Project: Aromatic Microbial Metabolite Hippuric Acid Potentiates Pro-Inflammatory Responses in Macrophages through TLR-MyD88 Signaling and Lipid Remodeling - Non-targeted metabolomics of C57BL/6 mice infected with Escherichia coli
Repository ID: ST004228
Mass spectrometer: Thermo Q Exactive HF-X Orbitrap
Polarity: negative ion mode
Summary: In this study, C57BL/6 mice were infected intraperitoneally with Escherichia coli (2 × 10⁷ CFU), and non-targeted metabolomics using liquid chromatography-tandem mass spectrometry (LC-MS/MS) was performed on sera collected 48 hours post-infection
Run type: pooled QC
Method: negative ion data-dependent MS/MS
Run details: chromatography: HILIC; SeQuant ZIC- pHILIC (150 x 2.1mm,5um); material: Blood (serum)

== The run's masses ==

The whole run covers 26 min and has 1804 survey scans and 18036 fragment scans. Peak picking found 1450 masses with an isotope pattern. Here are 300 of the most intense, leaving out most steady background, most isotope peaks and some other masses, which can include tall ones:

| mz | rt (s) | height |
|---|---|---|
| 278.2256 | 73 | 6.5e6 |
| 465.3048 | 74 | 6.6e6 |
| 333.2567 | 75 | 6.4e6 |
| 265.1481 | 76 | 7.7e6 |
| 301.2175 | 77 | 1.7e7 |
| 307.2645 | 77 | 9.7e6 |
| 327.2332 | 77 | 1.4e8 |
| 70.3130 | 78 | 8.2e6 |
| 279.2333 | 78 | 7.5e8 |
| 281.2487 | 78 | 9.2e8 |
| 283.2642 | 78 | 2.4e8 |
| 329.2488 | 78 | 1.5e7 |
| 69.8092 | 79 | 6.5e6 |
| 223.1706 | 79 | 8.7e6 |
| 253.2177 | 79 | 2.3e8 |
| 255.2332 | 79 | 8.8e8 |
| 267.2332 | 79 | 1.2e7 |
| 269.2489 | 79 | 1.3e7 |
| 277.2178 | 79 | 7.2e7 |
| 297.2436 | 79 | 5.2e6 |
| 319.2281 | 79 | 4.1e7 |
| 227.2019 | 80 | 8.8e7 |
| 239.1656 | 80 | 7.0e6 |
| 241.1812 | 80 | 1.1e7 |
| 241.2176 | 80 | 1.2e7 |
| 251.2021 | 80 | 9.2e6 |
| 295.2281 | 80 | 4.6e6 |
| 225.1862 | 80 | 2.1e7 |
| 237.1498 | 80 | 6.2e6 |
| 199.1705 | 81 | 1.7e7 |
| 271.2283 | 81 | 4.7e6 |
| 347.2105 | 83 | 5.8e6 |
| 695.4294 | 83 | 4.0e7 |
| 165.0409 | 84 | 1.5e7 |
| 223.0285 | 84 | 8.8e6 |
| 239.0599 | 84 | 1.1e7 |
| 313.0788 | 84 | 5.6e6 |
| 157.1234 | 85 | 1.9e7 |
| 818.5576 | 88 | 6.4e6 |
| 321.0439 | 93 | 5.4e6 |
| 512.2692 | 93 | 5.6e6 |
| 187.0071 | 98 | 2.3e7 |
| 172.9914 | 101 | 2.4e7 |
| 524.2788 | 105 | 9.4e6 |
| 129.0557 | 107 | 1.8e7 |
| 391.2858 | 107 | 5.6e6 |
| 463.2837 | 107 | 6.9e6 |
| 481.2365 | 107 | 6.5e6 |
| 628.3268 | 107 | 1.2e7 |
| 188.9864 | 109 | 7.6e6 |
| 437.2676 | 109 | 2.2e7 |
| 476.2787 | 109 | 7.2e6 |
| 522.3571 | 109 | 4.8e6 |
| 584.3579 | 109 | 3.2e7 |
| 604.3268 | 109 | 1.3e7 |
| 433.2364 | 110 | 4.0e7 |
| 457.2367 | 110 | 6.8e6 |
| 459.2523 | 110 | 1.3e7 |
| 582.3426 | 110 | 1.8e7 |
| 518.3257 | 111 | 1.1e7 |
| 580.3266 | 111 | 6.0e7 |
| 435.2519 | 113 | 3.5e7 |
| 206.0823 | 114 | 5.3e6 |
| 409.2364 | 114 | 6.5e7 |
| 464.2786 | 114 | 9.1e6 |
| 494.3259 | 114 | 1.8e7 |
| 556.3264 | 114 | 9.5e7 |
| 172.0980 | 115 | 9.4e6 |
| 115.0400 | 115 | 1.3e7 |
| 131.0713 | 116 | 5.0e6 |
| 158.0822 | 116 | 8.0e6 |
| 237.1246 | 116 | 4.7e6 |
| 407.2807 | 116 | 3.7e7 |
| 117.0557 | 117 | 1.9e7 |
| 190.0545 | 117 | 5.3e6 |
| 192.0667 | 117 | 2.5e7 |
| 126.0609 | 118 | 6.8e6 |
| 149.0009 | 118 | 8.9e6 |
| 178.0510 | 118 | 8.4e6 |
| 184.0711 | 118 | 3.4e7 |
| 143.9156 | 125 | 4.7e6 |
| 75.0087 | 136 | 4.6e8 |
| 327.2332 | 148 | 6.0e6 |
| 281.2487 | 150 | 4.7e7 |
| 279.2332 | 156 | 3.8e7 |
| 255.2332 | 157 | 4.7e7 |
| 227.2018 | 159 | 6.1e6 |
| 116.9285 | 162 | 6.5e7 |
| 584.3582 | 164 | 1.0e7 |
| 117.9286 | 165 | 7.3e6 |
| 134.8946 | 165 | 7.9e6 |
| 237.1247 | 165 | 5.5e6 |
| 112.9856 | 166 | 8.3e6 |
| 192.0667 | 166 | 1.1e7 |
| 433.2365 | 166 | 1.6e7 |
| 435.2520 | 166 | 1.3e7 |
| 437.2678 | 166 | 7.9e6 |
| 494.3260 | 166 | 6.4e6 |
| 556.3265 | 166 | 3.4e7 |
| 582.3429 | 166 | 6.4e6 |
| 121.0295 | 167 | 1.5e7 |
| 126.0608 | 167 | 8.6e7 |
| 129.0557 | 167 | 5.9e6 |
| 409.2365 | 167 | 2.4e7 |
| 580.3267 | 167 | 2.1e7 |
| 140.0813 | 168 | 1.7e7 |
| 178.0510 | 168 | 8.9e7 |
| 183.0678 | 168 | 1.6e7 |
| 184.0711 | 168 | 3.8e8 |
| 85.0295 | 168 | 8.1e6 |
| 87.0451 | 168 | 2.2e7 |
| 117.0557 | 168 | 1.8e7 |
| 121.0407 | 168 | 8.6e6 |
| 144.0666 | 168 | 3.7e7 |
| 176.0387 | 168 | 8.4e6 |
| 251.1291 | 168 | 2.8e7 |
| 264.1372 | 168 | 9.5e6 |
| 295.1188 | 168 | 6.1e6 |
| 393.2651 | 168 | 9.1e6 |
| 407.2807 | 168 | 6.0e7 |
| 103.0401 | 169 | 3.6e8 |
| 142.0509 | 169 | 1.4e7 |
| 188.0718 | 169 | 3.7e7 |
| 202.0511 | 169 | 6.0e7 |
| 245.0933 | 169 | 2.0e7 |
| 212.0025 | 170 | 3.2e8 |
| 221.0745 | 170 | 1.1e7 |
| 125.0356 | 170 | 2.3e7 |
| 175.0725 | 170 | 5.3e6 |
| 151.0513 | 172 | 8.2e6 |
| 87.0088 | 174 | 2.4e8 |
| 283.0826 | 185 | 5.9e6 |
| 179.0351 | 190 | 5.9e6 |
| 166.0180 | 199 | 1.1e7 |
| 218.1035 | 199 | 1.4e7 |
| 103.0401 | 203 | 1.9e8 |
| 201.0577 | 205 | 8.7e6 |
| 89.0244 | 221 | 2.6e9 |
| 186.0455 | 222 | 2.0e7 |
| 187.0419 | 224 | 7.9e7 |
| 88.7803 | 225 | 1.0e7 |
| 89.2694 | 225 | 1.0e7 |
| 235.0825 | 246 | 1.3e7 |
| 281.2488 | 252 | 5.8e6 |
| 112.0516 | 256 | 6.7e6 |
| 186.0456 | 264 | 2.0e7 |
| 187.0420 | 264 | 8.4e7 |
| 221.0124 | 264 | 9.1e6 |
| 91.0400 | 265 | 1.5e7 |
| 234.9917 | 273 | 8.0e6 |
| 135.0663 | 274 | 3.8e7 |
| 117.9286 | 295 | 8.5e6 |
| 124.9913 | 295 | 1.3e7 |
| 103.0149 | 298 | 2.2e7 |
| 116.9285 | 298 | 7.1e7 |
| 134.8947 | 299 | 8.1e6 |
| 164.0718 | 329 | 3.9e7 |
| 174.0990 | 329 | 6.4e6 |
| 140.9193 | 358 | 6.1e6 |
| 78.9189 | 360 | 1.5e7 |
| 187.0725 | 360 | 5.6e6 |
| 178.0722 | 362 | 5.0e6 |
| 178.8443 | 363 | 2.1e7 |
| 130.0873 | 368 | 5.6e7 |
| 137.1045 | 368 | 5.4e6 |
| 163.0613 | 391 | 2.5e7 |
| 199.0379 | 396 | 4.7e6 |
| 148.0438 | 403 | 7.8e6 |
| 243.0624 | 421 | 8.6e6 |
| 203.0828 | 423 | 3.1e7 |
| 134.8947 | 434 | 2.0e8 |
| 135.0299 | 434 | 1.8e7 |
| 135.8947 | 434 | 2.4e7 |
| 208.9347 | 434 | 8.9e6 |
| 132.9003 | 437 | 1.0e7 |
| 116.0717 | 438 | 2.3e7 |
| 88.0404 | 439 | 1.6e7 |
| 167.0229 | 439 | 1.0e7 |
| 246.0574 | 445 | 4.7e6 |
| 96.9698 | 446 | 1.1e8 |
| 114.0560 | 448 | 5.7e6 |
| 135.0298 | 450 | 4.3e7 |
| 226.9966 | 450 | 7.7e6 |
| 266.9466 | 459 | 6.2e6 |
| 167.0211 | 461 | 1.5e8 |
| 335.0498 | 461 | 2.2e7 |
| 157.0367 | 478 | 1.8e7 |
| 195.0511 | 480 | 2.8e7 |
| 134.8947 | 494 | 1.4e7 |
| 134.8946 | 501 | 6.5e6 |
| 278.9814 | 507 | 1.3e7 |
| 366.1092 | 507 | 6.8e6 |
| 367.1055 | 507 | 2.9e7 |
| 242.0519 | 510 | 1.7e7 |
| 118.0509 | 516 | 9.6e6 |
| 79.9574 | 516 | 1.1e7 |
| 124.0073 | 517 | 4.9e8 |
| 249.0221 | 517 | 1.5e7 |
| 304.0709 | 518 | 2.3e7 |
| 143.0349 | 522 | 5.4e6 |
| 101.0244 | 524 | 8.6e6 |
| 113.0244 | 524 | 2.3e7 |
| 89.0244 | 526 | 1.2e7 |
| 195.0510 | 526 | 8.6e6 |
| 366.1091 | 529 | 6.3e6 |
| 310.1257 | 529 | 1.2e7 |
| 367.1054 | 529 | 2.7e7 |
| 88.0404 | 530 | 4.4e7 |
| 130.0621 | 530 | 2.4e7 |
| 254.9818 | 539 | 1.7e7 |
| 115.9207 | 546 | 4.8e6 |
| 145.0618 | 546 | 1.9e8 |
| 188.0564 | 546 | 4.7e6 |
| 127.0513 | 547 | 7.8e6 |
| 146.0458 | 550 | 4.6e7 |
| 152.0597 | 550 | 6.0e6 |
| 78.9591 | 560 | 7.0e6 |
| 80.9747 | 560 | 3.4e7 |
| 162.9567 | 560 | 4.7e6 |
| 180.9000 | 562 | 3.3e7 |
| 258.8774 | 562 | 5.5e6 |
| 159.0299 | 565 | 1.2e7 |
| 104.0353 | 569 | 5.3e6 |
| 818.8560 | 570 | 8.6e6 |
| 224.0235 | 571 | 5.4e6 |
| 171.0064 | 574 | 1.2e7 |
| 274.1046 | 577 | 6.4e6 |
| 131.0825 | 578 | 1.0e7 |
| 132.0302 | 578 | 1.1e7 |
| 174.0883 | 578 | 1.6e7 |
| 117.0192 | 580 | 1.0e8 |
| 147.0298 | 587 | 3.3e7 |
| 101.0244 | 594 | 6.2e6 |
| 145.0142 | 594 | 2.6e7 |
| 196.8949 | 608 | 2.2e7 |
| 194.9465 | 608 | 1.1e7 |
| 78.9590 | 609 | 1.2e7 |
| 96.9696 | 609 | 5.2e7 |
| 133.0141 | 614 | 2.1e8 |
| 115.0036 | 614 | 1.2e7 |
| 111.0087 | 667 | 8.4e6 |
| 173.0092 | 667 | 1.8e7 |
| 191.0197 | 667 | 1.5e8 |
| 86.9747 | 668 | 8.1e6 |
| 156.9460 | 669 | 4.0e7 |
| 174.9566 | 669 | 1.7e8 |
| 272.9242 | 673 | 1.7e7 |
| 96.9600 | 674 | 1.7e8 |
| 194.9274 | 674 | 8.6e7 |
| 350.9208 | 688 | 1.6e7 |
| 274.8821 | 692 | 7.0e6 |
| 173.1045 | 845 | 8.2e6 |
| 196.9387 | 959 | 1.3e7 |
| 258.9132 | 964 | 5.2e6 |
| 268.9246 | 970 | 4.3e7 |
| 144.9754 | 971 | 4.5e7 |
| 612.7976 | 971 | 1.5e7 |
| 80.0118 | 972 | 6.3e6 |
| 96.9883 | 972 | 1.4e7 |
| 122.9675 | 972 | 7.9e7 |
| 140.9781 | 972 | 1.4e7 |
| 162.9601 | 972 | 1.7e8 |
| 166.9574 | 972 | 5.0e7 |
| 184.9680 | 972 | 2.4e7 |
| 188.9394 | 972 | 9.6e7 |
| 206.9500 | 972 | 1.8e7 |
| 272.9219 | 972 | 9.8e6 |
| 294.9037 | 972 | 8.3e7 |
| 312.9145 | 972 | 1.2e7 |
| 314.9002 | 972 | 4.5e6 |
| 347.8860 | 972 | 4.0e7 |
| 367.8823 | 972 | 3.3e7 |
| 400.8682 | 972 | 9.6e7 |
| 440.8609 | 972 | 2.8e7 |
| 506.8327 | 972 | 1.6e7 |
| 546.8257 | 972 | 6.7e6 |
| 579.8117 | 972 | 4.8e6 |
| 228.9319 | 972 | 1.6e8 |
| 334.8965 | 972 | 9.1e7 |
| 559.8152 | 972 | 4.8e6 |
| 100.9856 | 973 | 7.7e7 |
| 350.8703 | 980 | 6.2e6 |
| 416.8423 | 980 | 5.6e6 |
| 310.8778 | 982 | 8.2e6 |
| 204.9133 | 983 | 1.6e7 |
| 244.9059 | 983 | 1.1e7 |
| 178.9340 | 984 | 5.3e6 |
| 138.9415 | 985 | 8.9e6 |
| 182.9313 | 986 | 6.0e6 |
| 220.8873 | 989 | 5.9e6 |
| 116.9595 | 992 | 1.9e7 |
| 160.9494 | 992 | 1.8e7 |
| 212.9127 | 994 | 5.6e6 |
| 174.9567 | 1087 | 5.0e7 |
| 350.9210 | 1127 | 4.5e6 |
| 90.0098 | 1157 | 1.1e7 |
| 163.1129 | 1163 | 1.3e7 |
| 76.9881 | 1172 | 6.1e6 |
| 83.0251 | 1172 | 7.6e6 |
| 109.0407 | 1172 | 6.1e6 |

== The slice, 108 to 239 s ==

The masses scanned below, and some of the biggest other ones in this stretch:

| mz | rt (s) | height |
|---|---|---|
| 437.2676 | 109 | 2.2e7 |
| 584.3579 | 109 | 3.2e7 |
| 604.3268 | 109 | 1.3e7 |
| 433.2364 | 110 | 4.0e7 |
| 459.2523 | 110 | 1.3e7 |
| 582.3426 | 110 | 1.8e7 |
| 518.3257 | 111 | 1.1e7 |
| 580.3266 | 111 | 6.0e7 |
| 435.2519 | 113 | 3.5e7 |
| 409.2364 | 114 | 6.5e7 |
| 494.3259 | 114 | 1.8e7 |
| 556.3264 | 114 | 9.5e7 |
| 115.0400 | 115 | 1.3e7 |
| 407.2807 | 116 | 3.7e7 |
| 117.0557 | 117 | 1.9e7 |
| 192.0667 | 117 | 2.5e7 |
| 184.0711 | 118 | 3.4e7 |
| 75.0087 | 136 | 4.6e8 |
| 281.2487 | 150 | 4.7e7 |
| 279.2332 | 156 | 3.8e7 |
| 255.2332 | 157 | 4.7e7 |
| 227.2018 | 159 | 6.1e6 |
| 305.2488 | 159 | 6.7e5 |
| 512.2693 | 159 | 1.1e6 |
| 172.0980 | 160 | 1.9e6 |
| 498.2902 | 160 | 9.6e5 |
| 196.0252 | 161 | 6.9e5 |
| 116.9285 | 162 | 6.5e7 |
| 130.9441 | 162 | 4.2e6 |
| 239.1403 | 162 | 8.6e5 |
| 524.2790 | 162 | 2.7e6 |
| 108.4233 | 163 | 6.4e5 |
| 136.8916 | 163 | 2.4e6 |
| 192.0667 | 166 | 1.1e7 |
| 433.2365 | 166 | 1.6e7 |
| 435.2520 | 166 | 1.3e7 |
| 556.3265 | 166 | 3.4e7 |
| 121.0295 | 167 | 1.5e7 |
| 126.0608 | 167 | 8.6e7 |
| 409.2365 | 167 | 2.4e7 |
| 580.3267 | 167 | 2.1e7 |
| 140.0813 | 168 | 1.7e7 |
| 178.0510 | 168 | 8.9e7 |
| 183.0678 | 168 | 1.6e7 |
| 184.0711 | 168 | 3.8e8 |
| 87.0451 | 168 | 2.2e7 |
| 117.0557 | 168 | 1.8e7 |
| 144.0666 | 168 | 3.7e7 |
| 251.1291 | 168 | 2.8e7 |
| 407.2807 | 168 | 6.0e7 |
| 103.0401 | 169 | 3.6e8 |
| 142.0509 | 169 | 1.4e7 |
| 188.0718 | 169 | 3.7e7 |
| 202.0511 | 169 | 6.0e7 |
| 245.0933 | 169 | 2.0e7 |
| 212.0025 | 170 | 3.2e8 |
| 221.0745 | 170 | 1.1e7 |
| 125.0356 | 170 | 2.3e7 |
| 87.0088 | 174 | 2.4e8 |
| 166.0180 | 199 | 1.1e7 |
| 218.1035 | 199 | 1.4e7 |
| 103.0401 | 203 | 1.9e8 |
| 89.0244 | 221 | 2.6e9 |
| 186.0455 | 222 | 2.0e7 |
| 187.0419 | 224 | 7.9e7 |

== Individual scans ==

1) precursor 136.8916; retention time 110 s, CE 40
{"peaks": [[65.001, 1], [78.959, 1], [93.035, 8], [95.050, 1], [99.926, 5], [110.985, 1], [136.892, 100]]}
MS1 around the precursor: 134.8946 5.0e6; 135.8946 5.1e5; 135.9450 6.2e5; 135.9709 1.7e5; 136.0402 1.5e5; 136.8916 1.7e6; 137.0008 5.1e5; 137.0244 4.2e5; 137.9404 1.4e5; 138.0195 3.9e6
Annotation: No formula scored well. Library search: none.

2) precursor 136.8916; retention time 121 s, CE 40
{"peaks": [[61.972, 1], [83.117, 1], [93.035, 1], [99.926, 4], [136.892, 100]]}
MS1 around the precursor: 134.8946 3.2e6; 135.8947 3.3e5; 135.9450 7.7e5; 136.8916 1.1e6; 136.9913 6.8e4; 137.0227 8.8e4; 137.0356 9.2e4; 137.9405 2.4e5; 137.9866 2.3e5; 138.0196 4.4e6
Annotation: Likely inorganic or metal-containing ion.

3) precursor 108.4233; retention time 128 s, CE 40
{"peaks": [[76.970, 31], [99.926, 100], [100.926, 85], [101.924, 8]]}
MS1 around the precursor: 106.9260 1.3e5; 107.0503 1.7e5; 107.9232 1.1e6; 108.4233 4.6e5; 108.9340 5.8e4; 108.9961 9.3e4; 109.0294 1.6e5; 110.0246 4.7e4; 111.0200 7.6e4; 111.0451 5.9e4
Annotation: Likely inorganic or metal-containing ion.

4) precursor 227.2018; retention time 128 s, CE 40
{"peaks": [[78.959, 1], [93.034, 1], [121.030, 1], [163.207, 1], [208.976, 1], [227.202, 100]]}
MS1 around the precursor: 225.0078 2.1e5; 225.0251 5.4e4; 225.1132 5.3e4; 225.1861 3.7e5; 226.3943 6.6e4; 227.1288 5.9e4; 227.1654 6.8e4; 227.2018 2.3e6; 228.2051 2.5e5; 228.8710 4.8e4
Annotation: Ion formula probably C14H27O2-.

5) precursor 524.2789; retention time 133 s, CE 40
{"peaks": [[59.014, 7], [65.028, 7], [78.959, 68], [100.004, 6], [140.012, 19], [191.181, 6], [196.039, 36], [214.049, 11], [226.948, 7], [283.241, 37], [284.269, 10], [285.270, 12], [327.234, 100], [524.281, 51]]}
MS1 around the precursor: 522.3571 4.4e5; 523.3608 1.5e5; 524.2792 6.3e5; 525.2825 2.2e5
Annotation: Lipid: LPE 22:6 (C27H44NO7P, [M-H]-).
Peak assignments:
- m/z 59.014 C2H3O2-
- m/z 78.959 O3P-
- m/z 100.004 C3H2NO3-
- m/z 140.012 C2H7NO4P-
- m/z 191.181 C14H23-
- m/z 196.039 C5H11NO5P-
- m/z 214.049 C5H13NO6P-
- m/z 327.234 C22H31O2-
- m/z 524.281 C27H43NO7P- (precursor)

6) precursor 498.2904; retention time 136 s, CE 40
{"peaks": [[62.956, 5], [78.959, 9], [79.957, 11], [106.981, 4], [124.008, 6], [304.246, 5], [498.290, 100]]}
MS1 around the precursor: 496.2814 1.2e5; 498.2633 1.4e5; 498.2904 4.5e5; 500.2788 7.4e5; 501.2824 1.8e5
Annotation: Tentatively Taurodeoxycholic acid, CC(CCC(=O)NCCS(=O)(=O)O)C1CCC2C3CCC4CC(O)CCC4(C)C3CC(O)C12C (C26H45NO6S, [M-H]-). Likely class: Steroids and steroid derivatives.
Candidates for C26H45NO6S [M-H]-, with the chance of each:
- Taurodeoxycholic acid, CC(CCC(=O)NCCS(=O)(=O)O)C1CCC2C3CCC4CC(O)CCC4(C)C3CC(O)C12C: 52%
- CC(CCC(=O)NCCS(=O)(=O)O)C1CCC2C3C(O)CC4CCCCC4(C)C3CC(O)C12C: 4%
- CC(CCC(=O)NCCS(=O)(=O)O)C1CCC2C1C(C)CC1C2C(O)CC2CC(O)CCC21C: 3%
- something else: 41%
Peak assignments:
- m/z 106.981 C2H3O3S-
- m/z 124.008 C2H6NO3S-
- m/z 498.290 C26H44NO6S- (precursor)

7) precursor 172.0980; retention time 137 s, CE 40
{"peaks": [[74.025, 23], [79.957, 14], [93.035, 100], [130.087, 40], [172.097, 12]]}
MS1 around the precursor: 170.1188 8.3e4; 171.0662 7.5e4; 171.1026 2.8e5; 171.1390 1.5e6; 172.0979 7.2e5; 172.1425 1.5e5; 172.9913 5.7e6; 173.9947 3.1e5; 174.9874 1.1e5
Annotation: C8H14NO3-; most likely C8H15NO3 as [M-H]-. No structure assigned. Likely class: Carboxylic acids and derivatives.
Candidates for C8H15NO3 [M-H]-, with the chance of each:
- N-acetyl-l-leucine, CC(=O)NC(CC(C)C)C(=O)O: 38%
- N-acetyl-d-norleucine, CCCCC(NC(C)=O)C(=O)O: 9%
- N-Acetyl-allo-isoleucine, CCC(C)C(NC(C)=O)C(=O)O: 8%
- something else: 45%
Peak assignments:
- m/z 74.025 C2H4NO2- loss of C6H10O
- m/z 93.035 C6H5O-
- m/z 130.087 C6H12NO2- loss of C2H2O
- m/z 172.097 C8H14NO3- (precursor)

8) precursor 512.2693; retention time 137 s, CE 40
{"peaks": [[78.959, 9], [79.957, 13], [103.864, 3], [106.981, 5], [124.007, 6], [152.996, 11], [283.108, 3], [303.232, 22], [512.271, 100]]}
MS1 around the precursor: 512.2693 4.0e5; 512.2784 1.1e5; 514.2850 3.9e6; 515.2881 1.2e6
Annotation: C26H42NO7S-; most likely C26H43NO7S as [M-H]-. No structure assigned. Likely class: Steroids and steroid derivatives.
Candidates for C26H43NO7S [M-H]-, with the chance of each:
- 7-oxo-taurodeoxycholate, CC(CCC(=O)NCCS(=O)(=O)O)C1CCC2C3C(=O)CC4CC(O)CCC4(C)C3CC(O)C12C: 35%
- CC(C=CC(=O)NCCS(=O)(=O)O)C1CCC2C3C(O)C(O)C4CC(O)CCC4(C)C3CCC12C: 16%
- something else: 49%
Peak assignments:
- m/z 106.981 C2H3O3S-
- m/z 124.007 C2H6NO3S-
- m/z 303.232 C20H31O2-
- m/z 512.271 C26H42NO7S- (precursor)

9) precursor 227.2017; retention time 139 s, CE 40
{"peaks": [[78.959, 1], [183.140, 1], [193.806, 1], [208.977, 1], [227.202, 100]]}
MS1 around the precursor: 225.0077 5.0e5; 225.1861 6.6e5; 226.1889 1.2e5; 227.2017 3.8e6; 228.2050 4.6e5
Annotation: C14H27O2-; most likely C14H28O2 as [M-H]-. No structure assigned.

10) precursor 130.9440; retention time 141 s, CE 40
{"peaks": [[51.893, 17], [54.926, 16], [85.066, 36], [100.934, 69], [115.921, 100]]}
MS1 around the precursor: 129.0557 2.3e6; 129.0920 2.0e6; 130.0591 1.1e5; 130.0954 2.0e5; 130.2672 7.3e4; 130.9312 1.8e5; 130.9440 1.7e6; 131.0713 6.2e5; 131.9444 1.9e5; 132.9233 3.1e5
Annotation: Likely inorganic or metal-containing ion.

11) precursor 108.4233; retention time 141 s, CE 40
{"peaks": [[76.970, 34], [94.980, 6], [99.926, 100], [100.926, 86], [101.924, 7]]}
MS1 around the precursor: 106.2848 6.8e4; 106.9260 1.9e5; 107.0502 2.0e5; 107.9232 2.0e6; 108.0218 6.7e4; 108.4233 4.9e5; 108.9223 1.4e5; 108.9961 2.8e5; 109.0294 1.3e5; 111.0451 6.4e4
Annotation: Likely inorganic or metal-containing ion.

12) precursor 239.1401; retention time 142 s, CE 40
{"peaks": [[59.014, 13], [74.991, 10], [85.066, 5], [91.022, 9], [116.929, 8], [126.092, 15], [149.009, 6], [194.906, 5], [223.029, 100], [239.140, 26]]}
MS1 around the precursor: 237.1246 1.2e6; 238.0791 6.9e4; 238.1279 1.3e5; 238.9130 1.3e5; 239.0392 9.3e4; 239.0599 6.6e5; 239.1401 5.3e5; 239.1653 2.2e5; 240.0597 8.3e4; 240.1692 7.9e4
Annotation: No formula scored well. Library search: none. The spectrum may be mixed.

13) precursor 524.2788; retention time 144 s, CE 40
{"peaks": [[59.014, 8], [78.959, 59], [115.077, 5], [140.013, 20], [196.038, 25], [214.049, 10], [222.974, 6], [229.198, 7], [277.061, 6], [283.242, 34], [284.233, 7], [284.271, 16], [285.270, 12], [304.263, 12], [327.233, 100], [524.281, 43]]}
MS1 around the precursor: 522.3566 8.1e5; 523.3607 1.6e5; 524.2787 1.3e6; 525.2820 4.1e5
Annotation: lysophosphatidylethanolamine; LPE 22:6; C27H44NO7P; [M-H]-.
Peak assignments:
- m/z 59.014 C2H3O2-
- m/z 78.959 O3P-
- m/z 115.077 C6H11O2-
- m/z 140.013 C2H7NO4P-
- m/z 196.038 C5H11NO5P-
- m/z 214.049 C5H13NO6P-
- m/z 327.233 C22H31O2-
- m/z 524.281 C27H43NO7P- (precursor)

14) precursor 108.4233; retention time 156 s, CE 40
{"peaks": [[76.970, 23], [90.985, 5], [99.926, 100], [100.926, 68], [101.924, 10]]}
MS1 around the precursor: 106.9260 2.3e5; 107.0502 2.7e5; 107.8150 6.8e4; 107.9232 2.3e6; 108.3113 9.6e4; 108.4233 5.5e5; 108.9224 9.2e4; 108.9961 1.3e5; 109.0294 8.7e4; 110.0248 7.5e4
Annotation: Likely inorganic or metal-containing ion.

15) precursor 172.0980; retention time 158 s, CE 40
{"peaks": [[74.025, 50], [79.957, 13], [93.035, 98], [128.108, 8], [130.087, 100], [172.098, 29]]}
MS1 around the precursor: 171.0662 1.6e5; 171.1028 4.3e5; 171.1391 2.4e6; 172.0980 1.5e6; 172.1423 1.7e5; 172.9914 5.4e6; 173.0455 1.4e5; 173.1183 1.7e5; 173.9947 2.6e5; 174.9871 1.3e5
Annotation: C8H14NO3-; most likely C8H15NO3 as [M-H]-. No structure assigned. Likely class: Carboxylic acids and derivatives.
Candidates for C8H15NO3 [M-H]-, with the chance of each:
- N-acetyl-l-leucine, CC(=O)NC(CC(C)C)C(=O)O: 38%
- N-acetyl-d-norleucine, CCCCC(NC(C)=O)C(=O)O: 9%
- N-Acetyl-allo-isoleucine, CCC(C)C(NC(C)=O)C(=O)O: 8%
- something else: 45%
Peak assignments:
- m/z 74.025 C2H4NO2- loss of C6H10O
- m/z 93.035 C6H5O-
- m/z 128.108 C7H14NO- loss of CO2
- m/z 130.087 C6H12NO2- loss of C2H2O
- m/z 172.098 C8H14NO3- (precursor)

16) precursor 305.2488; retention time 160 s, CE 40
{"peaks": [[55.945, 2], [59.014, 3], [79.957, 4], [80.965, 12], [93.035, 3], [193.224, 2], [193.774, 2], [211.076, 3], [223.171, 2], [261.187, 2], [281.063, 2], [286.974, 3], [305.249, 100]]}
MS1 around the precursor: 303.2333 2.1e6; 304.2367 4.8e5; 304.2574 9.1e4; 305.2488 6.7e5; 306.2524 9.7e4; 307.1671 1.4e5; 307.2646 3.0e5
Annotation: Ion formula C20H33O2-; adduct and structure open. A better scan would help confirm this.

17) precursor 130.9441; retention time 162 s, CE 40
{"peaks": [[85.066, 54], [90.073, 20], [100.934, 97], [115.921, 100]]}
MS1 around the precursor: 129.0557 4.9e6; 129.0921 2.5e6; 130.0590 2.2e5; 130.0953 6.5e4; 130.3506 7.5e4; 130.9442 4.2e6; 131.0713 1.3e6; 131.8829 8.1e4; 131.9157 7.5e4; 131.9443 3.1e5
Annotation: Likely inorganic or metal-containing ion.

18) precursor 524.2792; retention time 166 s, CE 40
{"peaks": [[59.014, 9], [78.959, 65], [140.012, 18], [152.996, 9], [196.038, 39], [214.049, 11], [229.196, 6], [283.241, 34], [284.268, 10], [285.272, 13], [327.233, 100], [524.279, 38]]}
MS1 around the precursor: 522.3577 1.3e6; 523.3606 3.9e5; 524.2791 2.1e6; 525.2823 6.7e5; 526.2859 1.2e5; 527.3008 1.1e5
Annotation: Lipid: LPE 22:6 (C27H44NO7P, [M-H]-). The chain is known only by its carbons and double bonds.
Peak assignments:
- m/z 59.014 C2H3O2-
- m/z 78.959 O3P-
- m/z 140.012 C2H7NO4P-
- m/z 152.996 C3H6O5P-
- m/z 196.038 C5H11NO5P-
- m/z 214.049 C5H13NO6P-
- m/z 229.196 C17H25-
- m/z 327.233 C22H31O2-
- m/z 524.279 C27H43NO7P- (precursor)

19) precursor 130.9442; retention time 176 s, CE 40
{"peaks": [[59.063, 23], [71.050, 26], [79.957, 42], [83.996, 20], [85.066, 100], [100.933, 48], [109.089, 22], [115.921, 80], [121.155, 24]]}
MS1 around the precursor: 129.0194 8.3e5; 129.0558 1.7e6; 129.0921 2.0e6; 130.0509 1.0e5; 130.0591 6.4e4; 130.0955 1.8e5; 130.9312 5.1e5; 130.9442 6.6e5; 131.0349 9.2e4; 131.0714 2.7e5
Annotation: Likely inorganic or metal-containing ion. The spectrum may be mixed.

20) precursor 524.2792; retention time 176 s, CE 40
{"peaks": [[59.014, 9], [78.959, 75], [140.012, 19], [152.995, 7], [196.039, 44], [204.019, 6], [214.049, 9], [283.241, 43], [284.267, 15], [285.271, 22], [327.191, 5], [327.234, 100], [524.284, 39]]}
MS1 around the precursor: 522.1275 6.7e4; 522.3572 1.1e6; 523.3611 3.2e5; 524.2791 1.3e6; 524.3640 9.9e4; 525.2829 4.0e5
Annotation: [M-H]- of LPE 22:6, C27H44NO7P (rule-based lipid annotation).
Peak assignments:
- m/z 59.014 C2H3O2-
- m/z 78.959 O3P-
- m/z 140.012 C2H7NO4P-
- m/z 152.995 C3H6O5P-
- m/z 196.039 C5H11NO5P-
- m/z 214.049 C5H13NO6P-
- m/z 327.234 C22H31O2-
- m/z 524.284 C27H43NO7P- (precursor)

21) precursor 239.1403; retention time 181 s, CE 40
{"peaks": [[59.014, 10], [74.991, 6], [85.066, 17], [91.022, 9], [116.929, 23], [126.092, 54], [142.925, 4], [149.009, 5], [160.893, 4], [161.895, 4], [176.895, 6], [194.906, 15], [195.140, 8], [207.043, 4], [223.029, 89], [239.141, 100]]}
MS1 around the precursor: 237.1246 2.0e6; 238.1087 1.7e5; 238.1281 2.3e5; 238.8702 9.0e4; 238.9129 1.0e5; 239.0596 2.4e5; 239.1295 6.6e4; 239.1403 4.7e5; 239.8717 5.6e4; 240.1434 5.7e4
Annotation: No formula scored well. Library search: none. The spectrum may be mixed.

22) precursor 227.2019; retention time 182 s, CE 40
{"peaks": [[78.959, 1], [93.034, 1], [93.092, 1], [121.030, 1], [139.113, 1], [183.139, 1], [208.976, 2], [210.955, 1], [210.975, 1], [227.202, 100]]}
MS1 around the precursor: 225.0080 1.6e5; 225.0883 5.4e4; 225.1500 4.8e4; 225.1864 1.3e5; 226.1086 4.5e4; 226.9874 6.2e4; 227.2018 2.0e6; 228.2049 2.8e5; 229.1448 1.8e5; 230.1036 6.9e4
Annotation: C14H27O2-; most likely C14H28O2 as [M-H]-. No structure assigned.

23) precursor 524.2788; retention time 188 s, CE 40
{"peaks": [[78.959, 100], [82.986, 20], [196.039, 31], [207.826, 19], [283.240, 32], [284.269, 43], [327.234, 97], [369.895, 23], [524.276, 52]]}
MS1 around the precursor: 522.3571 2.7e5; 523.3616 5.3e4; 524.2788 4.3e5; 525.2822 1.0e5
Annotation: lysophosphatidylethanolamine; LPE 22:6; C27H44NO7P; [M-H]-.
Peak assignments:
- m/z 78.959 O3P-
- m/z 196.039 C5H11NO5P-
- m/z 327.234 C22H31O2-
- m/z 524.276 C27H43NO7P- (precursor)

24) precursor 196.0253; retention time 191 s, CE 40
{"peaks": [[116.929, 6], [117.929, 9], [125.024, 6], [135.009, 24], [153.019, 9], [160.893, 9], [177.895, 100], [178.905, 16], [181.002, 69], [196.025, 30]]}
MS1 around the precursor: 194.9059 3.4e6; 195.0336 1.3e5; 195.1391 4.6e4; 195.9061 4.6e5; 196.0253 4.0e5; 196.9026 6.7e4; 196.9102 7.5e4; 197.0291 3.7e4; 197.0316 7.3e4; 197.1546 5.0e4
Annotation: C8H6NO5-; most likely C8H7NO5 as [M-H]-. No structure assigned. The spectrum may be mixed.

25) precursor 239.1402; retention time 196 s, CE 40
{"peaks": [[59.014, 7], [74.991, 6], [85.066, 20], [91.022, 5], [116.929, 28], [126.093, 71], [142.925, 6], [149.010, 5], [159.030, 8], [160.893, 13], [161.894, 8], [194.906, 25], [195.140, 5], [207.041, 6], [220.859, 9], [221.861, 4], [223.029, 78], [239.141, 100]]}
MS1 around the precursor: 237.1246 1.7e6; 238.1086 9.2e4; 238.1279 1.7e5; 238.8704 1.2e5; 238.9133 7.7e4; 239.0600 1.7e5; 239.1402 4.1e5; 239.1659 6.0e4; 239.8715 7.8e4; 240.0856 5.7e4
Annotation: No formula scored well. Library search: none. The spectrum may be mixed.

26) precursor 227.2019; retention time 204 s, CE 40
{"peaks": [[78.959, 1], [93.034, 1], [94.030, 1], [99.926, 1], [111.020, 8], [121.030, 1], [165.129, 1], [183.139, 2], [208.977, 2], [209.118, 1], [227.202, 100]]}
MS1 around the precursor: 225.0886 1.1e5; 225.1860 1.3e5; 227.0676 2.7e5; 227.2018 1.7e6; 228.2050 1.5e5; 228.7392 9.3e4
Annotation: Ion formula probably C14H27O2-.

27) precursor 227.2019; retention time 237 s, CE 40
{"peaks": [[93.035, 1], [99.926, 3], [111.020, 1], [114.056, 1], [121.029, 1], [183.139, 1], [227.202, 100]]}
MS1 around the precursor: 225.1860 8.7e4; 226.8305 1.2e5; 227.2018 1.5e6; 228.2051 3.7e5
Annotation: C14H27O2-; most likely C14H28O2 as [M-H]-. No structure assigned.

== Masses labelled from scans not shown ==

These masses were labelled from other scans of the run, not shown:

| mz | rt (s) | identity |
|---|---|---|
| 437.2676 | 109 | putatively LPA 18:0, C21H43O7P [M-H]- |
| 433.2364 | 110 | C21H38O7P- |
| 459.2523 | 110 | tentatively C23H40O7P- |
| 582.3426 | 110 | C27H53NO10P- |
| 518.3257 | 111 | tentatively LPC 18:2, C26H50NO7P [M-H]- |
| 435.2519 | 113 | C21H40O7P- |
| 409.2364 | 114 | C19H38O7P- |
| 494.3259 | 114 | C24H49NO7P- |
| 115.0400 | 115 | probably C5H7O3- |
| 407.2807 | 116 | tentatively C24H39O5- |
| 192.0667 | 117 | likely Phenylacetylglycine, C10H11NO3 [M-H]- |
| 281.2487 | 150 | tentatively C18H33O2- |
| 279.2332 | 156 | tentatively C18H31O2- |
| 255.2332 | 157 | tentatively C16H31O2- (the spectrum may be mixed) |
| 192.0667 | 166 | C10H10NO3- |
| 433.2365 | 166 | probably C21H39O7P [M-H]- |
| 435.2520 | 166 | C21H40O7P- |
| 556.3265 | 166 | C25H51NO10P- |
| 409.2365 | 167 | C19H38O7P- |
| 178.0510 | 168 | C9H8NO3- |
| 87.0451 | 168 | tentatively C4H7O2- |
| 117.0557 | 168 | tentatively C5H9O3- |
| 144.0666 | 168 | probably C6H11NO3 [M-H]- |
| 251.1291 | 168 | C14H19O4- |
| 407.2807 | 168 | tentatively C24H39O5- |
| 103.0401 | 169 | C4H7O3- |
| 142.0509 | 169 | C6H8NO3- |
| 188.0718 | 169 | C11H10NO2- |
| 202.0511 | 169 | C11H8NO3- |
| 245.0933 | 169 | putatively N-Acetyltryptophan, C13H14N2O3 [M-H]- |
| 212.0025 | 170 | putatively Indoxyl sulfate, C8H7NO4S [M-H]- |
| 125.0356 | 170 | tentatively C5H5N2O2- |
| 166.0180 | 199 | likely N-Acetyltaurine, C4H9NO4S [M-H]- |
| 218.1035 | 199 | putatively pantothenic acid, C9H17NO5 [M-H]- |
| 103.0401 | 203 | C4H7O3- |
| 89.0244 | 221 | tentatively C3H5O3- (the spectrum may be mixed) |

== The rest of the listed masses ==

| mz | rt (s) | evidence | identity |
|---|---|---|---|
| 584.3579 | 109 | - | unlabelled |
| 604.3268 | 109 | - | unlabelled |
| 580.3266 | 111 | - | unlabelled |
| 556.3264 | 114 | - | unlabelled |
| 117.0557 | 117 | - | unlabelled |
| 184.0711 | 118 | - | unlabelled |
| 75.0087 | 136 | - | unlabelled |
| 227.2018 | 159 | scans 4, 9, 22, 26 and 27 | probably C14H28O2 [M-H]- |
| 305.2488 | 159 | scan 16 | probably C20H33O2- |
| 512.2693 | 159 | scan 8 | probably C26H43NO7S [M-H]- |
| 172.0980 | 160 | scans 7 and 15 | probably C8H15NO3 [M-H]- |
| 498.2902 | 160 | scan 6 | tentatively Taurodeoxycholic acid, C26H45NO6S [M-H]- |
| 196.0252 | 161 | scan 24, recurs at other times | probably C8H7NO5 [M-H]- (the spectrum may be mixed) (perhaps background, or a peak's tail) |
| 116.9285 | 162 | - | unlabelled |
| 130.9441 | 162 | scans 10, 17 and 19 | probably an inorganic or metal-containing ion |
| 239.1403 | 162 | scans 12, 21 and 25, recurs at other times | unlabelled (perhaps background, or a peak's tail) |
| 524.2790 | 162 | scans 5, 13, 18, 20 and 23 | LPE 22:6, C27H44NO7P [M-H]- |
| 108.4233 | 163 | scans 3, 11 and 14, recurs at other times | probably an inorganic or metal-containing ion (perhaps background, or a peak's tail) |
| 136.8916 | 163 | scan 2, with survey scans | probably an isotope peak of 134.8946 |
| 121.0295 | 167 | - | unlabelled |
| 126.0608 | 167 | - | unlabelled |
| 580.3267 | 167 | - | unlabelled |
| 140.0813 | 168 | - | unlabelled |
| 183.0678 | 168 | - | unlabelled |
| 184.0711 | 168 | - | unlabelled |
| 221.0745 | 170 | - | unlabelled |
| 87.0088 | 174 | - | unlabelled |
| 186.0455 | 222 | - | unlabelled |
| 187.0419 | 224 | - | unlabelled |